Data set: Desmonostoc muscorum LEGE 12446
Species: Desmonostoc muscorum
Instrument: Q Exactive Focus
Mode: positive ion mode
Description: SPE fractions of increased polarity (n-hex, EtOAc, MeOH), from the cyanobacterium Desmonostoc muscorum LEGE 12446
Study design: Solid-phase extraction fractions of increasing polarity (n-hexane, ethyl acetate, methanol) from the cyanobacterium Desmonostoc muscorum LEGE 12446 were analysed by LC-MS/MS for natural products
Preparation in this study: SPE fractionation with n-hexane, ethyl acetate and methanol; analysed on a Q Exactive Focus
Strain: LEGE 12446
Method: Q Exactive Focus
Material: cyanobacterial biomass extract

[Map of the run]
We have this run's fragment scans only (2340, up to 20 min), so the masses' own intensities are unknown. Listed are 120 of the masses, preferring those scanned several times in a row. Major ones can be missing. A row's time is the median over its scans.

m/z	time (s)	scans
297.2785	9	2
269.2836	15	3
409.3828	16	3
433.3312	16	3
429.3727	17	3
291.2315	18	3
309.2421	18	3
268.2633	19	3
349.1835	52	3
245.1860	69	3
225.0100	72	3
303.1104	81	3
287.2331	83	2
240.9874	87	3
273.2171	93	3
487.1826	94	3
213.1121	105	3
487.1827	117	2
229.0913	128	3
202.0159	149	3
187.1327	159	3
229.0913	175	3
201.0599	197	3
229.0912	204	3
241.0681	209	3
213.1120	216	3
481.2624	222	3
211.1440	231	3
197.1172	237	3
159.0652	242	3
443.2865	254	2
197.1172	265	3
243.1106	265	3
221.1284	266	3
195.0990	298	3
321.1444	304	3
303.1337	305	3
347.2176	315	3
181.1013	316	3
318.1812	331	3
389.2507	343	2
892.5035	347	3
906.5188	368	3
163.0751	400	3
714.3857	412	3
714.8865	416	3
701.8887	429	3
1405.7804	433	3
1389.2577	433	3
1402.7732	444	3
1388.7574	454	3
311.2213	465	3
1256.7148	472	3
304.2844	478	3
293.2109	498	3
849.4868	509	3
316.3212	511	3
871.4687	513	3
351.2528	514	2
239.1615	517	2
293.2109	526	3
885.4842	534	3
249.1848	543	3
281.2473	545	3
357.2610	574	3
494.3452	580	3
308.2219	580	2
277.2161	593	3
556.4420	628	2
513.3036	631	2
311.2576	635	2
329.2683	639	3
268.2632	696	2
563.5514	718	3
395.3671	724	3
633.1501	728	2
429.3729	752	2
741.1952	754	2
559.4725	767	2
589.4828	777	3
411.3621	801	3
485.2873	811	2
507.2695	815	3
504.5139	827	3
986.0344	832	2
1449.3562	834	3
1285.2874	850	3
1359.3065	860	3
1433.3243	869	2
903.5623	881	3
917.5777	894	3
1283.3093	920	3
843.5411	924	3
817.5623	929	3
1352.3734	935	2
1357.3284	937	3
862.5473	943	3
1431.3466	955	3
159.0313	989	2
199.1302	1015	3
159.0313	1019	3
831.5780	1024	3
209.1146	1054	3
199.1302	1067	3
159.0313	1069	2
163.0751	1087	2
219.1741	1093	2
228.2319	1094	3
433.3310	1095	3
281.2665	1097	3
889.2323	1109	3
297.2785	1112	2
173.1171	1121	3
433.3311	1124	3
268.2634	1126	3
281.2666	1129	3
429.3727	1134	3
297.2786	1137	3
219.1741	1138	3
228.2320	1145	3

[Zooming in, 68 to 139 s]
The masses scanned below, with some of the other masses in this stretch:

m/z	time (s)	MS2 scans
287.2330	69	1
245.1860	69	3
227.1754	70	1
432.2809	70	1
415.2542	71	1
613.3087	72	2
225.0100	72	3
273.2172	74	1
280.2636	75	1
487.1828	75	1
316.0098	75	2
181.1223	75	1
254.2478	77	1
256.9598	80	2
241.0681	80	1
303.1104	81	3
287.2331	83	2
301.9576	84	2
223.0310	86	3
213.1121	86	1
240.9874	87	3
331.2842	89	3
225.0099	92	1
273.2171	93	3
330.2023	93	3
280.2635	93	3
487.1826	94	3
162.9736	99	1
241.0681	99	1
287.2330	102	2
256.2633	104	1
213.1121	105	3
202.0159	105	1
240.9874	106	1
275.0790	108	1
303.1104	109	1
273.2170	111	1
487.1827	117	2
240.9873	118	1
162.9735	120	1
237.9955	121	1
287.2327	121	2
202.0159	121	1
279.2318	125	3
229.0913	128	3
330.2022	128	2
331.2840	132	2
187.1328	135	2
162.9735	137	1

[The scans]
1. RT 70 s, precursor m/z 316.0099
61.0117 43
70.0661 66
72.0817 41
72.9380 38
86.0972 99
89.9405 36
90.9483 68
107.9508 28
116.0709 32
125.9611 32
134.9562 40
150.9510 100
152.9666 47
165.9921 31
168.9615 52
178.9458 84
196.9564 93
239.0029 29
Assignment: Fragments with one fitting formula: 86.0972 C5H12N+, 72.0817 C4H10N+, 70.0661 C4H8N+. Often a marker: 86.0972 (leucine or isoleucine immonium), 70.0661 (proline immonium); isomers are possible. Formula candidates: C6H17KNO7P2+ 0.19. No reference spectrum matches.

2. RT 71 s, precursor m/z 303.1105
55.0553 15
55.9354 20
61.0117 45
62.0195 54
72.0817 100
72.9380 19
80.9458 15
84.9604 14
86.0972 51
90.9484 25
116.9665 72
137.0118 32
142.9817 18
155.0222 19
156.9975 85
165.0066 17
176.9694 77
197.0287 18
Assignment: Fragments with one fitting formula: 86.0972 C5H12N+, 72.0817 C4H10N+. Often a marker: 86.0972 (leucine or isoleucine immonium); isomers are possible. No formula scored well. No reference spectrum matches.

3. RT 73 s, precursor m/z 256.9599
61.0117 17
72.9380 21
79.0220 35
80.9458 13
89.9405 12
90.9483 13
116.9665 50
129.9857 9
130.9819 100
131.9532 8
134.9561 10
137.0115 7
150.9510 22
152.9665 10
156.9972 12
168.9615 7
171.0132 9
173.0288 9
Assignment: Reads as inorganic or metal-containing ion.

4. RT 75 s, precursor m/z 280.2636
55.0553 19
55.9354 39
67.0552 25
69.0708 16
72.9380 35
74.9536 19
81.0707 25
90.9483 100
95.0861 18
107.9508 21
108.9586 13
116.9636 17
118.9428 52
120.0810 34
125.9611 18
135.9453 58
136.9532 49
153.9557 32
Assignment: Fragments with one fitting formula: 95.0861 C7H11+, 81.0707 C6H9+, 69.0708 C5H9+. No formula scored well. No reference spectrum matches.

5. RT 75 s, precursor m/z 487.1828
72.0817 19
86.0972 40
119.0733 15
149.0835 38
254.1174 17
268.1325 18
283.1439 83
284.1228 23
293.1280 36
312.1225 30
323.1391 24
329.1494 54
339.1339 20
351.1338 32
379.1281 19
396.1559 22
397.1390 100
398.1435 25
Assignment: Ion formula probably C23H27N4O8+.
Ranked candidates for C23H26N4O8 [M+H]+: COc1ccc2cc1Oc1cccc(c1)CC(C(=O)O)NC(=O)C(C(O)C(N)=O)NC(=O)C(N)C2, p=0.31; COc1ccc2cc1Oc1ccc(cc1)CC(C(=O)O)NC(=O)C(C(O)C(N)=O)NC(=O)C(N)C2, p=0.18; none of these, p=0.51
Peak formulas, by exact mass: 397.1390: C16H21N4O8+ (C7H6 lost); 396.1559: C18H24N2O8+•; 351.1338: C17H21NO7+•; 339.1339: C16H21NO7+•; 329.1494: C15H23NO7+•; 323.1391: C16H21NO6+•; 312.1225: C15H20O7+•; 293.1280: C15H19NO5+•; 283.1439: C14H21NO5+•; 254.1174: C14H14N4O+•; 149.0835: C7H9N4+; 119.0733: C8H9N+•; 86.0972: C5H12N+; 72.0817: C4H10N+

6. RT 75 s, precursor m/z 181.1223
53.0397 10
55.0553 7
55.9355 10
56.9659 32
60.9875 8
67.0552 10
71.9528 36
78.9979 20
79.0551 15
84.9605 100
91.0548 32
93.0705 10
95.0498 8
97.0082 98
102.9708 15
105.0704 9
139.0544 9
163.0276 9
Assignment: Ion formula probably C11H17O2+. This spectrum alone may not be enough to confirm it. Much of the strong signal is not assigned to this ion.

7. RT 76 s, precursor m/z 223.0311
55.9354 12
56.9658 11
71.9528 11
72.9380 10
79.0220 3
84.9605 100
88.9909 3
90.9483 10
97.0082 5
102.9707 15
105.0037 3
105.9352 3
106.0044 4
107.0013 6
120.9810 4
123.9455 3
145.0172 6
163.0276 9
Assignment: Reads as inorganic or metal-containing ion.

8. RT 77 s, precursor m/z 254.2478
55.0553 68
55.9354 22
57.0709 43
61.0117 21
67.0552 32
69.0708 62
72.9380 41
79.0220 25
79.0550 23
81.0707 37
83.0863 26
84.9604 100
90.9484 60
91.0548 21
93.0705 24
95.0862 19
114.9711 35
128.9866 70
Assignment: Ion formula probably C16H32NO+. Much of the strong signal is not assigned to this ion.

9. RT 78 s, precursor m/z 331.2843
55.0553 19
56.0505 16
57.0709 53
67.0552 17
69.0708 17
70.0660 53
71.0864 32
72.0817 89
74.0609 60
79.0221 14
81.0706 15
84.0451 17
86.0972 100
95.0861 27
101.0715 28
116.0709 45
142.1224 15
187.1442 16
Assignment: Fragments with one fitting formula: 116.0709 C5H10NO2+, 101.0715 C4H9N2O+, 95.0861 C7H11+, 86.0972 C5H12N+, 84.0451 C4H6NO+, 81.0706 C6H9+, 74.0609 C3H8NO+, 72.0817 C4H10N+, 71.0864 C5H11+, 70.0660 C4H8N+, 69.0708 C5H9+, 67.0552 C5H7+. Often a marker: 86.0972 (leucine or isoleucine immonium), 84.0451 (glutamate or glutamine fragment), 70.0660 (proline immonium); isomers are possible. No formula scored well. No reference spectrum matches.

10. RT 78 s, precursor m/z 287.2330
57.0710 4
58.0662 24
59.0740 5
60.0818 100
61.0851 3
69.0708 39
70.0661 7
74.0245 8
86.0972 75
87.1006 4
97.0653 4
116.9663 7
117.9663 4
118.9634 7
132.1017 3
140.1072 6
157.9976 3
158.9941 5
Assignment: Ion formula probably C15H31N2O3+. Class: Carboxylic acids and derivatives.
Peak formulas, by exact mass: 140.1072: C8H14NO+; 86.0972: C5H12N+; 74.0245: C2H4NO2+; 70.0661: C4H8N+; 69.0708: C5H9+; 60.0818: C3H10N+; 58.0662: C3H8N+

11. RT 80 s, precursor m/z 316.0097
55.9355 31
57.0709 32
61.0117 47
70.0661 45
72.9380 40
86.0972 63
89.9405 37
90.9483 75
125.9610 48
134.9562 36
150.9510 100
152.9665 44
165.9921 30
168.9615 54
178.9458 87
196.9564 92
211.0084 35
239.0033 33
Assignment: Fragments with one fitting formula: 86.0972 C5H12N+, 70.0661 C4H8N+. Often a marker: 86.0972 (leucine or isoleucine immonium), 70.0661 (proline immonium); isomers are possible. No formula scored well. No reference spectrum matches.

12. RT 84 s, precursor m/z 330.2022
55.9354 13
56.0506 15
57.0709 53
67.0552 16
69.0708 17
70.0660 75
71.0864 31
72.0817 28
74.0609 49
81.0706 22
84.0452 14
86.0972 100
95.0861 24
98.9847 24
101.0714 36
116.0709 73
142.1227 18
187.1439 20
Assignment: Ion formula probably C15H28N3O5+. This spectrum alone may not be enough to confirm it.
Peak formulas, by exact mass: 142.1227: C8H16NO+; 116.0709: C5H10NO2+; 101.0714: C4H9N2O+; 95.0861: C7H11+; 86.0972: C5H12N+; 84.0452: C4H6NO+; 81.0706: C6H9+; 74.0609: C3H8NO+; 72.0817: C4H10N+; 71.0864: C5H11+; 70.0660: C4H8N+; 69.0708: C5H9+; 67.0552: C5H7+; 57.0709: C4H9+; 56.0506: C3H6N+

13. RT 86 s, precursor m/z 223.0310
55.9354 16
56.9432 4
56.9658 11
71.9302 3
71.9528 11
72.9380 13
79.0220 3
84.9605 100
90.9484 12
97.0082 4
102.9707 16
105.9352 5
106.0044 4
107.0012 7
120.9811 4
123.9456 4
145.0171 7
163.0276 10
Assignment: Reads as inorganic or metal-containing ion.

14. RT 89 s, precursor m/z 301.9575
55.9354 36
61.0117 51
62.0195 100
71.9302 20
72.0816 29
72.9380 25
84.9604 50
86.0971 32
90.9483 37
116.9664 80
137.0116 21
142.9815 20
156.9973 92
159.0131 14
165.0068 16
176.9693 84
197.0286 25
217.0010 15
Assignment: Fragments with one fitting formula: 86.0971 C5H12N+, 72.0816 C4H10N+. Often a marker: 86.0971 (leucine or isoleucine immonium); isomers are possible. No formula scored well. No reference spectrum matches.

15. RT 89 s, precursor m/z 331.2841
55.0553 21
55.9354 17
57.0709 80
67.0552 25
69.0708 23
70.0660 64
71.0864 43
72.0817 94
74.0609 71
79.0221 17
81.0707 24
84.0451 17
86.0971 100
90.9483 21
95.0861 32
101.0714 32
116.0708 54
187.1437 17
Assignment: Fragments with one fitting formula: 116.0708 C5H10NO2+, 101.0714 C4H9N2O+, 95.0861 C7H11+, 86.0971 C5H12N+, 84.0451 C4H6NO+, 81.0707 C6H9+, 74.0609 C3H8NO+, 72.0817 C4H10N+, 71.0864 C5H11+, 70.0660 C4H8N+, 69.0708 C5H9+, 67.0552 C5H7+. Often a marker: 86.0971 (leucine or isoleucine immonium), 84.0451 (glutamate or glutamine fragment), 70.0660 (proline immonium); isomers are possible. No formula scored well. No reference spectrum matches.

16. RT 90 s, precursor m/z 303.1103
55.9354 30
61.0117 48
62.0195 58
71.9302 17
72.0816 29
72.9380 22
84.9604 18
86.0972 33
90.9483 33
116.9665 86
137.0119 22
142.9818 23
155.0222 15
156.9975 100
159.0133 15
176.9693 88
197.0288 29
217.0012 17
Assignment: Fragments with one fitting formula: 86.0972 C5H12N+, 72.0816 C4H10N+. Often a marker: 86.0972 (leucine or isoleucine immonium); isomers are possible. No formula scored well. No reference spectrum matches.

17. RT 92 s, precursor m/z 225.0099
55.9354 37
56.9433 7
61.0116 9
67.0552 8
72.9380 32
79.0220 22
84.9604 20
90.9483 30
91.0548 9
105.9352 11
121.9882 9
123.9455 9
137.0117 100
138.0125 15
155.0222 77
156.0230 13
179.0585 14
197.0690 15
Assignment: Ion formula probably C7H10KN2O2S+.
Peak formulas, by exact mass: 155.0222: C4H8KN2O2+ (C3H2S lost); 137.0117: C4H6KN2O+ (C3H4OS lost); 91.0548: C7H7+; 79.0220: C2H7OS+; 67.0552: C5H7+; 61.0116: C2H5S+

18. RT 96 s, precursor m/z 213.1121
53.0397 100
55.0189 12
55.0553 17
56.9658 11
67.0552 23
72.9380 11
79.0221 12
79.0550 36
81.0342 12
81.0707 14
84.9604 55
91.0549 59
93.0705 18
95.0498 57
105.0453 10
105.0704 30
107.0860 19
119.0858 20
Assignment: Likely formula C11H16O4 ([M+H]+, ion C11H17O4+).
Peak formulas, by exact mass: 119.0858: C9H11+ (C2H6O4 lost); 107.0860: C8H11+; 105.0704: C8H9+; 95.0498: C6H7O+; 93.0705: C7H9+; 91.0549: C7H7+; 81.0707: C6H9+; 81.0342: C5H5O+; 79.0550: C6H7+; 67.0552: C5H7+; 55.0553: C4H7+; 55.0189: C3H3O+; 53.0397: C4H5+

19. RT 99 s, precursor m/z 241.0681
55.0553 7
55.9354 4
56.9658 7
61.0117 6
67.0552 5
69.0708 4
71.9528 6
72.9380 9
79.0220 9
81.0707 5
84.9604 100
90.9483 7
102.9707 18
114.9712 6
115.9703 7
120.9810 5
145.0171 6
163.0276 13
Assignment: Ion formula probably C9H14NaO6+. Much of the strong signal is not assigned to this ion.

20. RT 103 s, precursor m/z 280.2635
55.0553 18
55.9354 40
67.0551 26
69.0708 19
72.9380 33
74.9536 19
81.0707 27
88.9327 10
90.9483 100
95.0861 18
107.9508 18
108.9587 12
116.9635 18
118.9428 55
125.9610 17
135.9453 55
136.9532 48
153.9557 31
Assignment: Fragments with one fitting formula: 95.0861 C7H11+, 81.0707 C6H9+, 69.0708 C5H9+, 67.0551 C5H7+. No formula scored well. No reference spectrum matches.

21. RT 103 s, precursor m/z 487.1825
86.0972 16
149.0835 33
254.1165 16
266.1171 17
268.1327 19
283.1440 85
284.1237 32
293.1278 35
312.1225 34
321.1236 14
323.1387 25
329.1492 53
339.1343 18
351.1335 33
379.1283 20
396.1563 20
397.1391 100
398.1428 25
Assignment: Ion formula probably C23H27N4O8+.
Ranked candidates for C23H26N4O8 [M+H]+: COc1ccc2cc1Oc1cccc(c1)CC(C(=O)O)NC(=O)C(C(O)C(N)=O)NC(=O)C(N)C2, p=0.31; COc1ccc2cc1Oc1ccc(cc1)CC(C(=O)O)NC(=O)C(C(O)C(N)=O)NC(=O)C(N)C2, p=0.18; none of these, p=0.51
Peak formulas, by exact mass: 396.1563: C18H24N2O8+•; 351.1335: C17H21NO7+•; 339.1343: C16H21NO7+•; 329.1492: C15H23NO7+•; 323.1387: C16H21NO6+•; 321.1236: C16H19NO6+•; 293.1278: C15H19NO5+•; 283.1440: C14H21NO5+•; 254.1165: C13H18O5+•; 149.0835: C7H9N4+; 86.0972: C5H12N+

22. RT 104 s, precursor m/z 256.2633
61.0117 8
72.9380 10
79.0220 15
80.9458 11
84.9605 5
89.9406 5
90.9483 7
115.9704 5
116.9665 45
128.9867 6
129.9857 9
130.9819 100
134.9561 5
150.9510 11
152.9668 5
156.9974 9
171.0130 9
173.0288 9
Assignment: Ion formula probably C16H34NO+. This spectrum alone may not be enough to confirm it. Much of the strong signal is not assigned to this ion.

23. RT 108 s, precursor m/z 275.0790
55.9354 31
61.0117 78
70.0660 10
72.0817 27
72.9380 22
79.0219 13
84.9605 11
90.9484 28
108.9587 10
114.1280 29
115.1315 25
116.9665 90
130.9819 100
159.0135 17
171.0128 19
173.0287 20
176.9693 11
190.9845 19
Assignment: Fragments with one fitting formula: 72.0817 C4H10N+, 70.0660 C4H8N+. No formula scored well. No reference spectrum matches.

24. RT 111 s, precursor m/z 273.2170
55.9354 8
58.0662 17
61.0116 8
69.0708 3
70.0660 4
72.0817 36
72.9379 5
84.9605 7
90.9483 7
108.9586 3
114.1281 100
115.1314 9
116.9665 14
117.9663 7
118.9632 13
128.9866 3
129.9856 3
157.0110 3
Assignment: Likely formula C14H28N2O3 ([M+H]+, ion C14H29N2O3+). Class: Carboxylic acids and derivatives.
Peak formulas, by exact mass: 114.1281: C7H16N+; 72.0817: C4H10N+; 58.0662: C3H8N+

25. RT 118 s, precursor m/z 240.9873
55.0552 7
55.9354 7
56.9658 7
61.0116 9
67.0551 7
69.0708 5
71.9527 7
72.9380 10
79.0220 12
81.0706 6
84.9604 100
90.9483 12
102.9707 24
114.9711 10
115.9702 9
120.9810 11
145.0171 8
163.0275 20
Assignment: No formula scored well. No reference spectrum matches.

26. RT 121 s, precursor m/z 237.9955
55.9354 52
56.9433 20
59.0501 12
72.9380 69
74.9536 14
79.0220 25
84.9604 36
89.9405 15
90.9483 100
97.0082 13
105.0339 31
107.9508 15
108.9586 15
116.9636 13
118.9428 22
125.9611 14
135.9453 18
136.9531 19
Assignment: Reads as inorganic or metal-containing ion.

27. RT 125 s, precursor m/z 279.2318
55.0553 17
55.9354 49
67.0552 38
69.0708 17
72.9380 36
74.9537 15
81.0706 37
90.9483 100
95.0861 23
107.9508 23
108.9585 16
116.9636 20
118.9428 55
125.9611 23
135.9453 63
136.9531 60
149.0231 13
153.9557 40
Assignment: Fragments with one fitting formula: 95.0861 C7H11+, 81.0706 C6H9+, 69.0708 C5H9+, 67.0552 C5H7+. No formula scored well. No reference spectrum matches.

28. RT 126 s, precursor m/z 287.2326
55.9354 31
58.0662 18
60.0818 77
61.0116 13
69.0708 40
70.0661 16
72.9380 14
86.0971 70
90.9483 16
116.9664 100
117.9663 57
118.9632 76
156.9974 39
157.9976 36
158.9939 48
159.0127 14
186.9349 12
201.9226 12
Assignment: Fragments with one fitting formula: 86.0971 C5H12N+, 70.0661 C4H8N+, 69.0708 C5H9+. Often a marker: 86.0971 (leucine or isoleucine immonium), 70.0661 (proline immonium); isomers are possible. No formula scored well. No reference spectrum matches.

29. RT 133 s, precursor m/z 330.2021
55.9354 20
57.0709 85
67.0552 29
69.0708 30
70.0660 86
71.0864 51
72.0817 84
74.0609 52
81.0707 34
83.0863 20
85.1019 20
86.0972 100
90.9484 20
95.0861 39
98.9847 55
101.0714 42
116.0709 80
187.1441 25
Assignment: Ion formula probably C15H28N3O5+. This spectrum alone may not be enough to confirm it.
Peak formulas, by exact mass: 116.0709: C5H10NO2+; 101.0714: C4H9N2O+; 95.0861: C7H11+; 86.0972: C5H12N+; 85.1019: C6H13+; 83.0863: C6H11+; 81.0707: C6H9+; 74.0609: C3H8NO+; 72.0817: C4H10N+; 71.0864: C5H11+; 70.0660: C4H8N+; 69.0708: C5H9+; 67.0552: C5H7+; 57.0709: C4H9+

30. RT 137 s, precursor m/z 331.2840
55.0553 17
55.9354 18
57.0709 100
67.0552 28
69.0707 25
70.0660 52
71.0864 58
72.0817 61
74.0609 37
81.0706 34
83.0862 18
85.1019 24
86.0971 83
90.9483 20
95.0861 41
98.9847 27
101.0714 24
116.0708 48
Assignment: Fragments with one fitting formula: 116.0708 C5H10NO2+, 101.0714 C4H9N2O+, 95.0861 C7H11+, 86.0971 C5H12N+, 85.1019 C6H13+, 83.0862 C6H11+, 81.0706 C6H9+, 74.0609 C3H8NO+, 72.0817 C4H10N+, 71.0864 C5H11+, 70.0660 C4H8N+, 69.0707 C5H9+. Often a marker: 86.0971 (leucine or isoleucine immonium), 70.0660 (proline immonium); isomers are possible. No formula scored well. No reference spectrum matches.

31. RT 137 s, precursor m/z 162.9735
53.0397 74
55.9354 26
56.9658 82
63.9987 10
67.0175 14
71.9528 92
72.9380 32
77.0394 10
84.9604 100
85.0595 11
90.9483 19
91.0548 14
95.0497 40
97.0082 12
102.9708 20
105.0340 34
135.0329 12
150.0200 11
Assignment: No formula scored well. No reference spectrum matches.

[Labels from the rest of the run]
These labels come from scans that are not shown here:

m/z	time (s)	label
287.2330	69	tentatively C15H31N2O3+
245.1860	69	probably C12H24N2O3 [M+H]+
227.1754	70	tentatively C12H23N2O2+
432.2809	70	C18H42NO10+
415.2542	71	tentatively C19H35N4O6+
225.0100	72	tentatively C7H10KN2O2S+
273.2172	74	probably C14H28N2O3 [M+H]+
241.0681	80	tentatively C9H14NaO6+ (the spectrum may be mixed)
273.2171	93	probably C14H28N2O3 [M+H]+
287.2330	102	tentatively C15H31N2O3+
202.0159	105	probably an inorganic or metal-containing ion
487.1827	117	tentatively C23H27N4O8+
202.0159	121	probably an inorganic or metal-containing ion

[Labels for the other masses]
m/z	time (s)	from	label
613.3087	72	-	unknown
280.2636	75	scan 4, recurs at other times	unknown (perhaps background, or a peak's tail)
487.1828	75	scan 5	tentatively C23H27N4O8+
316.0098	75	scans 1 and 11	unknown
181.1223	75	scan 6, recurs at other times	tentatively C11H17O2+ (the spectrum may be mixed) (perhaps background, or a peak's tail)
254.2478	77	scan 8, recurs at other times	tentatively C16H32NO+ (the spectrum may be mixed) (perhaps background, or a peak's tail)
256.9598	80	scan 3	probably an inorganic or metal-containing ion
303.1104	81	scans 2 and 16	unknown
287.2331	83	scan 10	tentatively C15H31N2O3+
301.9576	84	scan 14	unknown
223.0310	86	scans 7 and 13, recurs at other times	probably an inorganic or metal-containing ion (perhaps background, or a peak's tail)
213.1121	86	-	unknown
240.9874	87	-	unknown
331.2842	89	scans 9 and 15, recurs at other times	unknown (perhaps background, or a peak's tail)
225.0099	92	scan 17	tentatively C7H10KN2O2S+
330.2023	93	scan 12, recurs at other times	tentatively C15H28N3O5+ (perhaps background, or a peak's tail)
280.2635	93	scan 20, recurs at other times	unknown (perhaps background, or a peak's tail)
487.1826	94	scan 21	tentatively C23H27N4O8+
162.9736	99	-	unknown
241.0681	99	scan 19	tentatively C9H14NaO6+ (the spectrum may be mixed)
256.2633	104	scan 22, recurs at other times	tentatively C16H34NO+ (the spectrum may be mixed) (perhaps background, or a peak's tail)
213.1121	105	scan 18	probably C11H16O4 [M+H]+
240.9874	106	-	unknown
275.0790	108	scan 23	unknown
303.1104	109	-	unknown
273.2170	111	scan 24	probably C14H28N2O3 [M+H]+
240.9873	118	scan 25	unknown
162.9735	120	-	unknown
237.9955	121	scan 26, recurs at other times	probably an inorganic or metal-containing ion (perhaps background, or a peak's tail)
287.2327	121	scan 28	unknown
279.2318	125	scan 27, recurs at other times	unknown (perhaps background, or a peak's tail)
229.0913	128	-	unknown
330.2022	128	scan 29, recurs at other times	tentatively C15H28N3O5+ (perhaps background, or a peak's tail)
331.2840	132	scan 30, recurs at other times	unknown (perhaps background, or a peak's tail)
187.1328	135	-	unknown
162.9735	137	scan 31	unknown